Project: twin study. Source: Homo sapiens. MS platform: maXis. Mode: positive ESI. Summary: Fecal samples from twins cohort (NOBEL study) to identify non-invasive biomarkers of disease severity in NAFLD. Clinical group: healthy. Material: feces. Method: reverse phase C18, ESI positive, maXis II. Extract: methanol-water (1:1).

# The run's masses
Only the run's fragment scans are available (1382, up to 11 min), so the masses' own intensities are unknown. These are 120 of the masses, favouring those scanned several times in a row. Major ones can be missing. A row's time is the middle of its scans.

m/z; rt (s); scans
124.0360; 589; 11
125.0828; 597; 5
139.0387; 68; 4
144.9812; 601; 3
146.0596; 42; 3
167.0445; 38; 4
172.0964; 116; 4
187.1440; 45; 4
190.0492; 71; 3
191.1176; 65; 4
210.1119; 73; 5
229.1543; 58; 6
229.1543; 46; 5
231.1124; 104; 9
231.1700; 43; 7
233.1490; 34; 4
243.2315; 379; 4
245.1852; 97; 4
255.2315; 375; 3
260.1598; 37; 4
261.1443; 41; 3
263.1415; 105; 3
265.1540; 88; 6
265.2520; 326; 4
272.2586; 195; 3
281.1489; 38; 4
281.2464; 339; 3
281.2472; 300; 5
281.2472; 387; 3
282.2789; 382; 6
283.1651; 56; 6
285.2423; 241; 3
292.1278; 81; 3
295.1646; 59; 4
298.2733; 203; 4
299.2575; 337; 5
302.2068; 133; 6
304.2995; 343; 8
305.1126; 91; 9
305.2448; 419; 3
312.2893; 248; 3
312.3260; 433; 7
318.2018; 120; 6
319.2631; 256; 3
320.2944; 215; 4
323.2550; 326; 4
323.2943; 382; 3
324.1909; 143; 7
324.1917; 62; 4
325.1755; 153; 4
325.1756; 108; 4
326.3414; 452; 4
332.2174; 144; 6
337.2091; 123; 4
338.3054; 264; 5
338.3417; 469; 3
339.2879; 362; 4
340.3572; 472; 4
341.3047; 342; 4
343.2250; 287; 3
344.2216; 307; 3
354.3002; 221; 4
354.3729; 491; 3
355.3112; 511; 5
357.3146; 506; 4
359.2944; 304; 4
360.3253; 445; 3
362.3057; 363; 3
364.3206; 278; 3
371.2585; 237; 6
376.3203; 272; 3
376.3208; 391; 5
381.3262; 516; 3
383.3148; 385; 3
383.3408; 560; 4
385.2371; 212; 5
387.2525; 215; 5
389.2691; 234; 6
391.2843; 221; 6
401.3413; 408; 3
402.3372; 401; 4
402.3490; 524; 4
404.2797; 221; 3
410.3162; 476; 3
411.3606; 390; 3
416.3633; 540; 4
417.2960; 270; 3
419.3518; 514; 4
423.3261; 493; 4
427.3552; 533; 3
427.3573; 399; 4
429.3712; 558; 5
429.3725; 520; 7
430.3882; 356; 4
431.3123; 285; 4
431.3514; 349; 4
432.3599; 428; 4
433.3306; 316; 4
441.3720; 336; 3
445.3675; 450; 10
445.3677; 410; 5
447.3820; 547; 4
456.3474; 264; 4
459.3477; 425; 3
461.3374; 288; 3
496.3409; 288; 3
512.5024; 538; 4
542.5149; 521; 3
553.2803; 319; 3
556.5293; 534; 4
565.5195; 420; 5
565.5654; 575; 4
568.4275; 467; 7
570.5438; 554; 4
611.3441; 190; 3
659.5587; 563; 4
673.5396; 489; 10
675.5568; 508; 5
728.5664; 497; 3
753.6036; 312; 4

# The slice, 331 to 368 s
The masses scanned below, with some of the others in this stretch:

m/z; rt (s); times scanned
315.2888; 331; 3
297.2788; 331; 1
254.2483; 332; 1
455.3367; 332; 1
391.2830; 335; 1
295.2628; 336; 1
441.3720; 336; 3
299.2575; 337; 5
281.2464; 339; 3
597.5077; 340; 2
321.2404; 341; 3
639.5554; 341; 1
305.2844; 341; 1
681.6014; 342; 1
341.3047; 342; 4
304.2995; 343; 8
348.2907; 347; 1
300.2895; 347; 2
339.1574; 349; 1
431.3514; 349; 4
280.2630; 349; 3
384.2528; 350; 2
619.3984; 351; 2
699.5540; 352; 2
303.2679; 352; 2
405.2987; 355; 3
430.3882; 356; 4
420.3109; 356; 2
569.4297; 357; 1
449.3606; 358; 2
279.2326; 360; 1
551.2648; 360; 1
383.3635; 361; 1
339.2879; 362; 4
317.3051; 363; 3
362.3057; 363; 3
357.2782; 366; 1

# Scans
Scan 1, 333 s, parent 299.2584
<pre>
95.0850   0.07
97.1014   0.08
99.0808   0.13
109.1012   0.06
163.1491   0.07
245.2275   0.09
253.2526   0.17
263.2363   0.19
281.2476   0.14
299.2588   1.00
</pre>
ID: C18H35O3+; most likely C18H34O3 as [M+H]+. No structure assigned. Estimated probability 0.84.
Fragment ions:
95.0850: C7H11+
97.1014: C7H13+
99.0808: C6H11O+
109.1012: C8H13+ (loss of C10H22O3)
245.2275: C18H29+ (loss of 3 H2O)
253.2526: C17H33O+ (loss of CH2O2)
263.2363: C18H31O+ (loss of 2 H2O)
281.2476: C18H33O2+ (loss of H2O)
299.2588: C18H35O3+ precursor

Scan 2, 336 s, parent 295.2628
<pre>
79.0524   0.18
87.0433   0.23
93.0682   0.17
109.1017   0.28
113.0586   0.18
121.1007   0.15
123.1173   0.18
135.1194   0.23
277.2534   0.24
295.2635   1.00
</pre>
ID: Ion formula C19H35O2+; adduct and structure open.

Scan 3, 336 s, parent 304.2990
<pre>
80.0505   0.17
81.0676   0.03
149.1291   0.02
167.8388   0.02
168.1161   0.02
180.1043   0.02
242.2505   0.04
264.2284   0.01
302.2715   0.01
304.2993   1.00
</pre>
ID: Ion formula C21H38N+; adduct and structure open. Estimated probability 0.98.
Fragment ions:
80.0505: C5H6N+
304.2993: C21H38N+ precursor

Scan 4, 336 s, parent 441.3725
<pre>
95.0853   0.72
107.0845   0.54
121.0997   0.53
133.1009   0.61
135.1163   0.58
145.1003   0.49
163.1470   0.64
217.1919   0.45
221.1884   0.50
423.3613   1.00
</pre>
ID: Level 3: C30H48O2 | [M+H]+ | Soyaspongenol C or isomer | CC1(C)C=CC2(C)CCC3(C)C(=CCC4C5(C)CCC(O)C(C)(CO)C5CCC43C)C2C1.
Fragment ions:
95.0853: C7H11+
107.0845: C8H11+
133.1009: C10H13+
135.1163: C10H15+
145.1003: C11H13+
163.1470: C12H19+
221.1884: C15H25O+
423.3613: C30H47O+ (loss of H2O)

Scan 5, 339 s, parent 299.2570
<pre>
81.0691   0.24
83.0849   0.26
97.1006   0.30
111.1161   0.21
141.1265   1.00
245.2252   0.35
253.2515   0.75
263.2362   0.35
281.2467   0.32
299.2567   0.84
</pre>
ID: Ion formula C18H35O3+; adduct and structure open. Estimated probability 1.00.
Fragment ions:
81.0691: C6H9+
83.0849: C6H11+
97.1006: C7H13+
111.1161: C8H15+ (loss of C10H20O3)
141.1265: C9H17O+ (loss of C9H18O2)
245.2252: C18H29+ (loss of 3 H2O)
253.2515: C17H33O+ (loss of CH2O2)
263.2362: C18H31O+ (loss of 2 H2O)
281.2467: C18H33O2+ (loss of H2O)
299.2567: C18H35O3+ precursor

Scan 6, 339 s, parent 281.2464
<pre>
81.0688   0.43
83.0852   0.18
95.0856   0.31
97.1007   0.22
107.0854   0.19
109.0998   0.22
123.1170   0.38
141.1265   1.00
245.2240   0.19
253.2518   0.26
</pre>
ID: Comes out with scan 1, and together they fit one molecule, C18H34O3, as [M+H]+ there and [M+H-H2O]+ here. That would make the ion C18H33O2+.
Fragment ions:
81.0688: C6H9+
83.0852: C6H11+ (loss of C12H22O2)
95.0856: C7H11+ (loss of C11H22O2)
97.1007: C7H13+ (loss of C11H20O2)
107.0854: C8H11+ (loss of C10H22O2)
123.1170: C9H15+ (loss of C9H18O2)
141.1265: C9H17O+ (loss of C9H16O)
253.2518: C17H33O+ (loss of CO)

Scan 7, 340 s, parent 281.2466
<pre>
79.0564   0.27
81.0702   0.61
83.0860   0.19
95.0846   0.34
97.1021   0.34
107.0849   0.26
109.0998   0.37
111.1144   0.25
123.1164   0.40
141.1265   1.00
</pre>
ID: Elutes with scan 1, and the two masses fit one molecule, C18H34O3, as [M+H]+ there and [M+H-H2O]+ here. So this ion is probably C18H33O2+.
Fragment ions:
81.0702: C6H9+
83.0860: C6H11+ (loss of C12H22O2)
95.0846: C7H11+ (loss of C11H22O2)
97.1021: C7H13+ (loss of C11H20O2)
107.0849: C8H11+ (loss of C10H22O2)
123.1164: C9H15+ (loss of C9H18O2)
141.1265: C9H17O+ (loss of C9H16O)

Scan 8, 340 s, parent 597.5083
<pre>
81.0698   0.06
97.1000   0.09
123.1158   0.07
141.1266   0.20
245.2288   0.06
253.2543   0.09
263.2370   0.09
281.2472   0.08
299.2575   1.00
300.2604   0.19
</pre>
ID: Comes out with scan 1, and together they fit one molecule, C18H34O3, as [M+H]+ there and [2M+H]+ here. So this ion is probably C36H69O6+.
Fragment ions:
81.0698: C6H9+
97.1000: C7H13+
123.1158: C9H15+
141.1266: C9H17O+
263.2370: C18H31O+
281.2472: C18H33O2+
299.2575: C18H35O3+

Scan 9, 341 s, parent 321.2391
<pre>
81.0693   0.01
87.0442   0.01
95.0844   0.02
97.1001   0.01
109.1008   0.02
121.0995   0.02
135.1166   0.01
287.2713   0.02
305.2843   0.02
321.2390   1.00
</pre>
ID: Comes out with scan 1, and the two masses fit one molecule, C18H34O3, as [M+H]+ there and [M+Na]+ here. The ion is then C18H34NaO3+.
Fragment ions:
81.0693: C6H9+
87.0442: C4H7O2+
95.0844: C7H11+
97.1001: C7H13+
109.1008: C8H13+
135.1166: C10H15+
321.2390: C18H34NaO3+ precursor

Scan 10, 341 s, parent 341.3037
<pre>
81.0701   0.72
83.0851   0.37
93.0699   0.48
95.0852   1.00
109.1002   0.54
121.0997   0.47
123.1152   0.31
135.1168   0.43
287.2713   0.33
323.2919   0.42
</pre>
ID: Tentatively 1,2-dihydroxyhenicos-12-en-4-one, CCCCCCCCC=CCCCCCCCC(=O)CC(O)CO or a related isomer (C21H40O3, [M+H]+). Estimated probability 0.51.
Fragment ions:
81.0701: C6H9+
83.0851: C6H11+
93.0699: C7H9+
95.0852: C7H11+
109.1002: C8H13+
135.1168: C10H15+
287.2713: C21H35+ (loss of 3 H2O)
323.2919: C21H39O2+ (loss of H2O)

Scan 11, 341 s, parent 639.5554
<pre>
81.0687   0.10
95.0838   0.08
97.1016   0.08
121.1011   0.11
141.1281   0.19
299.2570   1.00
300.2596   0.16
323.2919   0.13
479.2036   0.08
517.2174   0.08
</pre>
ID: Formula candidates: C39H75O6+, score 0.68. Top candidate: [M+H]+ of C39H74O6. If C39H75O6+: fragment formulas: 323.2919 C21H39O2+, 299.2570 C18H35O3+, 141.1281 C9H17O+, 121.1011 C9H13+, 97.1016 C7H13+, 81.0687 C6H9+.

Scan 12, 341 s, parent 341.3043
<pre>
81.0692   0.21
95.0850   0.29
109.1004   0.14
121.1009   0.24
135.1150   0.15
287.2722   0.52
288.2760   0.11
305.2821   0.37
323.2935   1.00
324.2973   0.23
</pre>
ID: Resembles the [M+H-2H2O]+ spectrum of 5beta-Bufol (CC(CCCC(C)(O)CO)C1CCC2C3C(O)CC4CC(O)CCC4(C)C3CC(O)C12C, m/z 417.3363); the precursor differs by -C6H4. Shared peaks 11, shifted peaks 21. Ion formula C21H41O3+. The formula is firmer than the structure.
Fragment ions:
81.0692: C6H9+
95.0850: C7H11+
109.1004: C8H13+
121.1009: C9H13+
287.2722: C21H35+ (loss of 3 H2O)
305.2821: C21H37O+ (loss of 2 H2O)
323.2935: C21H39O2+ (loss of H2O)

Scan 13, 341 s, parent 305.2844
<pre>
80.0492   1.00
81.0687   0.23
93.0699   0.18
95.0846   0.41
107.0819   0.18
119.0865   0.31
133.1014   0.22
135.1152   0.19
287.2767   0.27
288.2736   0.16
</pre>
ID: Appears at about the same time as scan 10, and together they fit one molecule, C21H40O3, as [M+H]+ there and [M+H-2H2O]+ here. So this ion is probably C21H37O+.

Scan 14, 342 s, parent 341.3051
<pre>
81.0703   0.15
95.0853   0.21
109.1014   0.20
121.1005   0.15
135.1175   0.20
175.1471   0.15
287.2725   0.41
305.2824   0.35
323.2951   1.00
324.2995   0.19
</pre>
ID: C21H41O3+; most likely C21H40O3 as [M+H]+. No structure assigned. Estimated probability 0.97.
Possible structures for C21H40O3 [M+H]+ (probability):
henicosa-12,15-diene-1,2,4-triol, CCCCCC=CCC=CCCCCCCCC(O)CC(O)CO (0.27)
henicosa-12,15-diene-1,2,3-triol, CCCCCC=CCC=CCCCCCCCCC(O)C(O)CO (0.05)
something else (0.68)
Fragment ions:
81.0703: C6H9+
95.0853: C7H11+
109.1014: C8H13+
121.1005: C9H13+
135.1175: C10H15+
175.1471: C13H19+
287.2725: C21H35+ (loss of 3 H2O)
305.2824: C21H37O+ (loss of 2 H2O)
323.2951: C21H39O2+ (loss of H2O)

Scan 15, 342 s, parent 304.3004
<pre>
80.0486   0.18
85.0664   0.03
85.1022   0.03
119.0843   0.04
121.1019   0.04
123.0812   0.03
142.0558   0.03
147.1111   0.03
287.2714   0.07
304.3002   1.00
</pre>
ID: Tentatively Cetylpyridinium, CCCCCCCCCCCCCCCC[n+]1ccccc1 or a related isomer (C21H38N, [M]+). Estimated probability 0.58.
Fragment ions:
80.0486: C5H6N+
119.0843: C9H11+ (loss of C12H27N)
121.1019: C9H13+ (loss of C12H25N)
287.2714: C21H35+ (loss of NH3)
304.3002: C21H38N+ precursor

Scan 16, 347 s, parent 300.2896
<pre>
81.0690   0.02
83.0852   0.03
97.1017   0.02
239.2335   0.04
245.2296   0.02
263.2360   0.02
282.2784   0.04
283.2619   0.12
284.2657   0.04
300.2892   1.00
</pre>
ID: Ion formula C18H38NO2+; adduct and structure open. Estimated probability 1.00.
Possible structures for C18H37NO2 [M+H]+ (probability):
Palmitoylethanolamide, CCCCCCCCCCCCCCCC(=O)NCCO (0.10)
something else (0.90)
Fragment ions:
81.0690: C6H9+
83.0852: C6H11+
97.1017: C7H13+
282.2784: C18H36NO+ (loss of H2O)
283.2619: C18H35O2+ (loss of NH3)
300.2892: C18H38NO2+ precursor

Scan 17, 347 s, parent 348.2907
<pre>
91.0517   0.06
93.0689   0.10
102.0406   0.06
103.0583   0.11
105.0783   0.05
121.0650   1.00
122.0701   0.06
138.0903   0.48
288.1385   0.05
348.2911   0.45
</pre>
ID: Tentative composition C22H38NO2+. Estimated probability 0.80.
Fragment ions:
93.0689: C7H9+
121.0650: C8H9O+
138.0903: C8H12NO+
348.2911: C22H38NO2+ precursor

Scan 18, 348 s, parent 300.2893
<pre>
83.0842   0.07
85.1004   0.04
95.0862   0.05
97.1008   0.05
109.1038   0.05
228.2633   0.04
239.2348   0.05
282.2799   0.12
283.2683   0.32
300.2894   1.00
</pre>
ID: Ion formula C18H38NO2+; adduct and structure open.

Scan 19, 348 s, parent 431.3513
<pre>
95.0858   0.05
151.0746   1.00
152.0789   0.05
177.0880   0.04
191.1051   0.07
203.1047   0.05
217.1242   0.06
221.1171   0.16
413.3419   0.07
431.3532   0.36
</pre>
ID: Ion formula C28H47O3+; adduct and structure open. Estimated probability 1.00.
Fragment ions:
95.0858: C7H11+
151.0746: C9H11O2+
191.1051: C12H15O2+
221.1171: C13H17O3+
413.3419: C28H45O2+ (loss of H2O)
431.3532: C28H47O3+ precursor

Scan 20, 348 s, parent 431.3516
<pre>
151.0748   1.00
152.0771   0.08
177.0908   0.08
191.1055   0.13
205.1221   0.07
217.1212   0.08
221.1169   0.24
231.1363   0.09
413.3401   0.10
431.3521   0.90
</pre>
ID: Ion formula C28H47O3+; adduct and structure open. Estimated probability 1.00. Likely class: Prenol lipids.
Fragment ions:
151.0748: C9H11O2+
177.0908: C11H13O2+
191.1055: C12H15O2+
205.1221: C13H17O2+
217.1212: C14H17O2+
221.1169: C13H17O3+
231.1363: C15H19O2+
413.3401: C28H45O2+ (loss of H2O)
431.3521: C28H47O3+ precursor

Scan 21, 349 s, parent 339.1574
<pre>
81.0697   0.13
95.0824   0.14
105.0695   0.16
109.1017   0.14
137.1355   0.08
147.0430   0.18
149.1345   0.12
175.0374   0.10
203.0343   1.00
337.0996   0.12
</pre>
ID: C21H23O4+; most likely C21H22O4 as [M+H]+. No structure assigned. Estimated probability 0.86.
Possible structures for C21H22O4 [M+H]+ (probability):
C=CC(C)(CCC=C(C)C)Oc1c2ccoc2cc2oc(=O)ccc12 (0.08)
CC(C)=CCCC(C)=CCOc1cc(=O)oc2cc3occc3cc12 (0.07)
Bergamottin, CC(C)=CCCC(C)=CCOc1c2ccoc2cc2oc(=O)ccc12 (0.07)
8-geranyloxypsoralen, CC(C)=CCCC(C)=CCOc1c2occc2cc2ccc(=O)oc12 (0.06)
something else (0.72)
Fragment ions:
81.0697: C6H9+
105.0695: C8H9+
109.1017: C8H13+
147.0430: C9H7O2+ (loss of C12H16O2)
175.0374: C10H7O3+ (loss of C11H16O)
203.0343: C11H7O4+ (loss of C10H16)

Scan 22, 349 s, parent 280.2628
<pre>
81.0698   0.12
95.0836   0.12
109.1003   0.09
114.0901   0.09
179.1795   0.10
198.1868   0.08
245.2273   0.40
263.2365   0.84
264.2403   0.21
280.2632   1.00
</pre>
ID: A weak lead: FA 18:2 amide, C18H33NO, [M+H]+. Estimated probability 0.69.
Fragment ions:
81.0698: C6H9+ (loss of C12H25NO)
109.1003: C8H13+ (loss of C10H21NO)
114.0901: C6H12NO+ (loss of C12H22)
179.1795: C13H23+ (loss of C5H11NO)
245.2273: C18H29+ (loss of H2O + NH3)
263.2365: C18H31O+ (loss of NH3)
280.2632: C18H34NO+ precursor

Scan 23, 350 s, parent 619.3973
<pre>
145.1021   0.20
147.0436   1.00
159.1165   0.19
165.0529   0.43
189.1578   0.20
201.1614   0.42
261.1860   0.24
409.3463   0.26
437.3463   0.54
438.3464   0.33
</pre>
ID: Tentatively 3-O-cis-Coumaroylmaslinic acid, CC1(C)CCC2(C(=O)O)CCC3(C)C(=CCC4C5(C)CC(O)C(OC(=O)C=Cc6ccc(O)cc6)C(C)(C)C5CCC43C)C2C1 or a related isomer (C39H54O6, [M+H]+). Estimated probability 0.51.
Possible structures for C39H54O6 [M+H]+ (probability):
3-O-cis-Coumaroylmaslinic acid, CC1(C)CCC2(C(=O)O)CCC3(C)C(=CCC4C5(C)CC(O)C(OC(=O)C=Cc6ccc(O)cc6)C(C)(C)C5CCC43C)C2C1 (0.16)
CC1CCC2(C(=O)O)CCC3(C)C(=CCC4C5(C)CC(O)C(OC(=O)C=Cc6ccc(O)cc6)C(C)(C)C5CCC43C)C2C1C (0.09)
something else (0.75)
Fragment ions:
145.1021: C11H13+
147.0436: C9H7O2+
159.1165: C12H15+
261.1860: C17H25O2+
409.3463: C29H45O+
438.3464: C30H46O2+•

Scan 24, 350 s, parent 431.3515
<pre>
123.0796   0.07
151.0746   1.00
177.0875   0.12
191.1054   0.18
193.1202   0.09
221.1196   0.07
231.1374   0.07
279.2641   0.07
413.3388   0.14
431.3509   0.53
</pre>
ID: Ion formula C28H47O3+; adduct and structure open. Estimated probability 0.92.
Fragment ions:
123.0796: C8H11O+
151.0746: C9H11O2+
191.1054: C12H15O2+
231.1374: C15H19O2+
413.3388: C28H45O2+ (loss of H2O)
431.3509: C28H47O3+ precursor

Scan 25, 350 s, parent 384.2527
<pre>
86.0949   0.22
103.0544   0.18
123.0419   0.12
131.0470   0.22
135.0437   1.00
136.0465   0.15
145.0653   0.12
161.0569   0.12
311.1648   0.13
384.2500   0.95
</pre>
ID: Ion formula C24H34NO3+; adduct and structure open. A better scan would help confirm this. Estimated probability 0.97.
Fragment ions:
103.0544: C8H7+
135.0437: C8H7O2+
145.0653: C10H9O+
311.1648: C20H23O3+ (loss of C4H11N)
384.2500: C24H34NO3+ precursor

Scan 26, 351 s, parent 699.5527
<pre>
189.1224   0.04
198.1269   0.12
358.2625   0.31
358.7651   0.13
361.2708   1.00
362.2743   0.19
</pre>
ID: Tentative composition C42H76NaO6+. Estimated probability 0.58.

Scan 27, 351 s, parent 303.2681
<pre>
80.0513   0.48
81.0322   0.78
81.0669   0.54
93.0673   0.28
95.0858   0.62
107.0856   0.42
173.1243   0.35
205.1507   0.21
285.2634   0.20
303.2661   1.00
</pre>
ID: Tentative composition C21H35O+. Some main peaks are unassigned, so the spectrum may be mixed.

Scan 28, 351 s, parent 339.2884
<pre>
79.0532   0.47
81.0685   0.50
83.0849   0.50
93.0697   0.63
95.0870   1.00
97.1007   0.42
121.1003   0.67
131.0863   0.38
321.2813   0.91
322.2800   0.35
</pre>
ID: Ion formula C21H39O3+; adduct and structure open.

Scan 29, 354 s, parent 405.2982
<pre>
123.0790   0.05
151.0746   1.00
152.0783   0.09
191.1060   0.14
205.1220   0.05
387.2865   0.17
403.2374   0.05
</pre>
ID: [M+H]+ of C25H40O4; probably 11'-Carboxy-gamma-chromanol, Cc1c(O)cc2c(c1C)OC(C)(CCCC(C)CCCC(C)CCC(=O)O)CC2 or a near isomer. Estimated probability 0.71.
Fragment ions:
151.0746: C9H11O2+
191.1060: C12H15O2+
205.1220: C13H17O2+
387.2865: C25H39O3+ (loss of H2O)

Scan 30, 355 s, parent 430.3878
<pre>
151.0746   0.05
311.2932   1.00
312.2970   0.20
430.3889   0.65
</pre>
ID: Tentatively bis(2-hydroxyethyl)-methyl-(2-octadecanoyloxyethyl)azanium, CCCCCCCCCCCCCCCCCC(=O)OCC[N+](C)(CCO)CCO or a related isomer (C25H52NO4, [M]+). Estimated probability 0.59.
Fragment ions:
151.0746: C9H11O2+
311.2932: C20H39O2+ (loss of C5H13NO2)
430.3889: C25H52NO4+ precursor

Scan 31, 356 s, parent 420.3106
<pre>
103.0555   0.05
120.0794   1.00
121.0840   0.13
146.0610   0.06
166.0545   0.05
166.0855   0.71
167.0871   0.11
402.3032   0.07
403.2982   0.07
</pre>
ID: C25H42NO4+; most likely C25H41NO4 as [M+H]+. No structure assigned. A better scan would help confirm this. Estimated probability 0.88.
Possible structures for C25H41NO4 [M+H]+ (probability):
CCCCCCCC(O)CCCCCCCC(=O)NC(Cc1ccccc1)C(=O)O (in silico) (0.07)
3-hydroxyhexadecanoyl phenylalanine, CCCCCCCCCCCCCC(O)CC(=O)NC(Cc1ccccc1)C(=O)O (in silico) (0.05)
something else (0.88)
Fragment ions:
120.0794: C8H10N+
166.0855: C9H12NO2+

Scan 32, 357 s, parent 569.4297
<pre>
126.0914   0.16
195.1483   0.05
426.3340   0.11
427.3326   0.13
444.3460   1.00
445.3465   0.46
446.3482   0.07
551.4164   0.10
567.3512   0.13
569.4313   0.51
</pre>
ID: Formula candidates: C35H57N2O4+, score 0.67. If C35H57N2O4+: fragments: 551.4164 C35H55N2O3+, 444.3460 C28H46NO3+, 426.3340 C28H44NO2+, 195.1483 C11H19N2O+, 126.0914 C7H12NO+.

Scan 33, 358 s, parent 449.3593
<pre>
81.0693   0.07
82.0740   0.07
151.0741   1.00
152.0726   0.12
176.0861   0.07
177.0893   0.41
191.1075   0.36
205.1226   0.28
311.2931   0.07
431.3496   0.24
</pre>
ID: Mass differences fit H2O to 431.3496. Low-mass fragments fit 81.0693 C6H9+. Formula candidates: C26H50NaO4+, score 0.18.

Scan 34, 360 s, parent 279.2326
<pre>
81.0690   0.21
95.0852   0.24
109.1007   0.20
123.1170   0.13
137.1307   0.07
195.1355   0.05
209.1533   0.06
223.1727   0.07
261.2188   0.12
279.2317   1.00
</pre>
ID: Ion formula C18H31O2+; adduct and structure open. Estimated probability 1.00.
Fragment ions:
81.0690: C6H9+ (loss of C12H22O2)
95.0852: C7H11+ (loss of C11H20O2)
109.1007: C8H13+ (loss of C10H18O2)
123.1170: C9H15+ (loss of C9H16O2)
209.1533: C13H21O2+ (loss of C5H10)
279.2317: C18H31O2+ precursor

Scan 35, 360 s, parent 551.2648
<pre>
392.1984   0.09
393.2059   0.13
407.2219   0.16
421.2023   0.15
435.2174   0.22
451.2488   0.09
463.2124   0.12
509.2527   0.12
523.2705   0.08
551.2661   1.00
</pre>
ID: Mass differences fit CO to 523.2705, C2H2O to 509.2527.

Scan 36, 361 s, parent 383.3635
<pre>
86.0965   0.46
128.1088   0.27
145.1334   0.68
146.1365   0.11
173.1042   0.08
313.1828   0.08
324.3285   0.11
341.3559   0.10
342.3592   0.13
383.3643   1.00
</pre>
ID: Tentative composition C23H47N2O2+. Estimated probability 0.58.
Possible structures for C23H46N2O2 [M+H]+ (probability):
CCCCCCCCCCCCCCCC(=O)NCCCCCNC(C)=O (in silico) (0.08)
something else (0.92)
Fragment ions:
86.0965: C5H12N+
145.1334: C7H17N2O+

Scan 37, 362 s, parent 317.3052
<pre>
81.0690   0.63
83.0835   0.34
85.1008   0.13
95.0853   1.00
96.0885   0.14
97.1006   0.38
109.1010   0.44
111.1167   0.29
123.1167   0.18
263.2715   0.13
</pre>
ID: C19H41O3+; most likely C19H40O3 as [M+H]+. No structure assigned. Estimated probability 0.97. Likely class: Fatty Acyls.
Fragment ions:
81.0690: C6H9+
85.1008: C6H13+
95.0853: C7H11+
97.1006: C7H13+
109.1010: C8H13+
111.1167: C8H15+
123.1167: C9H15+
263.2715: C19H35+ (loss of 3 H2O)

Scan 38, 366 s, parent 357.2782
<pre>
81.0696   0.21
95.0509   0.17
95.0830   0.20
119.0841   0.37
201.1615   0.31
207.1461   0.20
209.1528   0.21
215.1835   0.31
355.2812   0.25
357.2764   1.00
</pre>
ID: Ion formula C24H37O2+; adduct and structure open. A better scan would help confirm this. Some main peaks are unassigned, so the spectrum may be mixed.

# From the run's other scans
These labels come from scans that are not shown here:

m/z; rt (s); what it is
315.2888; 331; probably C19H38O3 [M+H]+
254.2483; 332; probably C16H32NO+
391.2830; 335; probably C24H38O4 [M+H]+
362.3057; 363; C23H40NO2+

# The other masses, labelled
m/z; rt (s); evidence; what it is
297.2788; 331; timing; probably [M+H-H2O]+ of the molecule that gives 315.2888 (C19H38O3)
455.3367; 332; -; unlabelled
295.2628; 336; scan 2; probably C19H35O2+
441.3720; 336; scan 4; tentatively Soyaspongenol C or an isomer, C30H48O2 [M+H]+
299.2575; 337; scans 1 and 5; probably C18H34O3 [M+H]+
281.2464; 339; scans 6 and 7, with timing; probably [M+H-H2O]+ of the molecule that gives 299.2575 (C18H34O3)
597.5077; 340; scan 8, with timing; probably [2M+H]+ of the molecule that gives 299.2575 (C18H34O3)
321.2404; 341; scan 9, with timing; probably [M+Na]+ of the molecule that gives 299.2575 (C18H34O3)
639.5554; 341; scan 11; unlabelled
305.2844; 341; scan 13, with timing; probably [M+H-2H2O]+ of the molecule that gives 341.3047 (tentatively 1,2-dihydroxyhenicos-12-en-4-one or an isomer)
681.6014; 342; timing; probably [2M+H]+ of the molecule that gives 341.3047 (tentatively 1,2-dihydroxyhenicos-12-en-4-one or an isomer)
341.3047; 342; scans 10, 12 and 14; tentatively 1,2-dihydroxyhenicos-12-en-4-one or an isomer, C21H40O3 [M+H]+
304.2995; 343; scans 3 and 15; tentatively Cetylpyridinium or an isomer, C21H38N [M]+, usually a lab contaminant
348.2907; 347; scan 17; tentatively C22H38NO2+
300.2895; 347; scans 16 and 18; C18H38NO2+
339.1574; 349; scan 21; probably C21H22O4 [M+H]+
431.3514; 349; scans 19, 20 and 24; C28H47O3+
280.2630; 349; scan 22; tentatively FA 18:2 amide, C18H33NO [M+H]+
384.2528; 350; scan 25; probably C24H34NO3+
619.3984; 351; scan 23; tentatively 3-O-cis-Coumaroylmaslinic acid or an isomer, C39H54O6 [M+H]+
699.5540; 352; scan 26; tentatively C42H76NaO6+
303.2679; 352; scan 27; tentatively C21H35O+ (the spectrum may be mixed)
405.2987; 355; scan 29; likely 11'-Carboxy-gamma-chromanol or an isomer, C25H40O4 [M+H]+
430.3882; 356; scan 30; tentatively bis(2-hydroxyethyl)-methyl-(2-octadecanoyloxyethyl)azanium or an isomer, C25H52NO4 [M]+, usually a lab contaminant
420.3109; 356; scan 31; probably C25H41NO4 [M+H]+
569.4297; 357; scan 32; unlabelled
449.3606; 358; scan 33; unlabelled
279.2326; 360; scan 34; C18H31O2+
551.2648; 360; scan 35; unlabelled
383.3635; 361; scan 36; tentatively C23H47N2O2+
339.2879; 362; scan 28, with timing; probably C21H39O3+, though it may just be [M+Na]+ of the molecule that gives 317.3051 (C19H40O3)
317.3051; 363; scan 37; probably C19H40O3 [M+H]+
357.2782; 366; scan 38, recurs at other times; probably C24H37O2+ (the spectrum may be mixed) (perhaps background, or a peak's tail)

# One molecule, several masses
- At 331 s, 2 masses probably come from one molecule, C19H38O3: 315.2888 [M+H]+ and 297.2788 [M+H-H2O]+.
- At 337 s, 4 masses probably come from one molecule, C18H34O3: 299.2575 [M+H]+, 321.2404 [M+Na]+, 281.2464 [M+H-H2O]+ and 597.5077 [2M+H]+.
- At 342 s, 3 masses probably come from one molecule, tentatively 1,2-dihydroxyhenicos-12-en-4-one or an isomer (C21H40O3): 341.3047 [M+H]+, 305.2844 [M+H-2H2O]+ and 681.6014 [2M+H]+.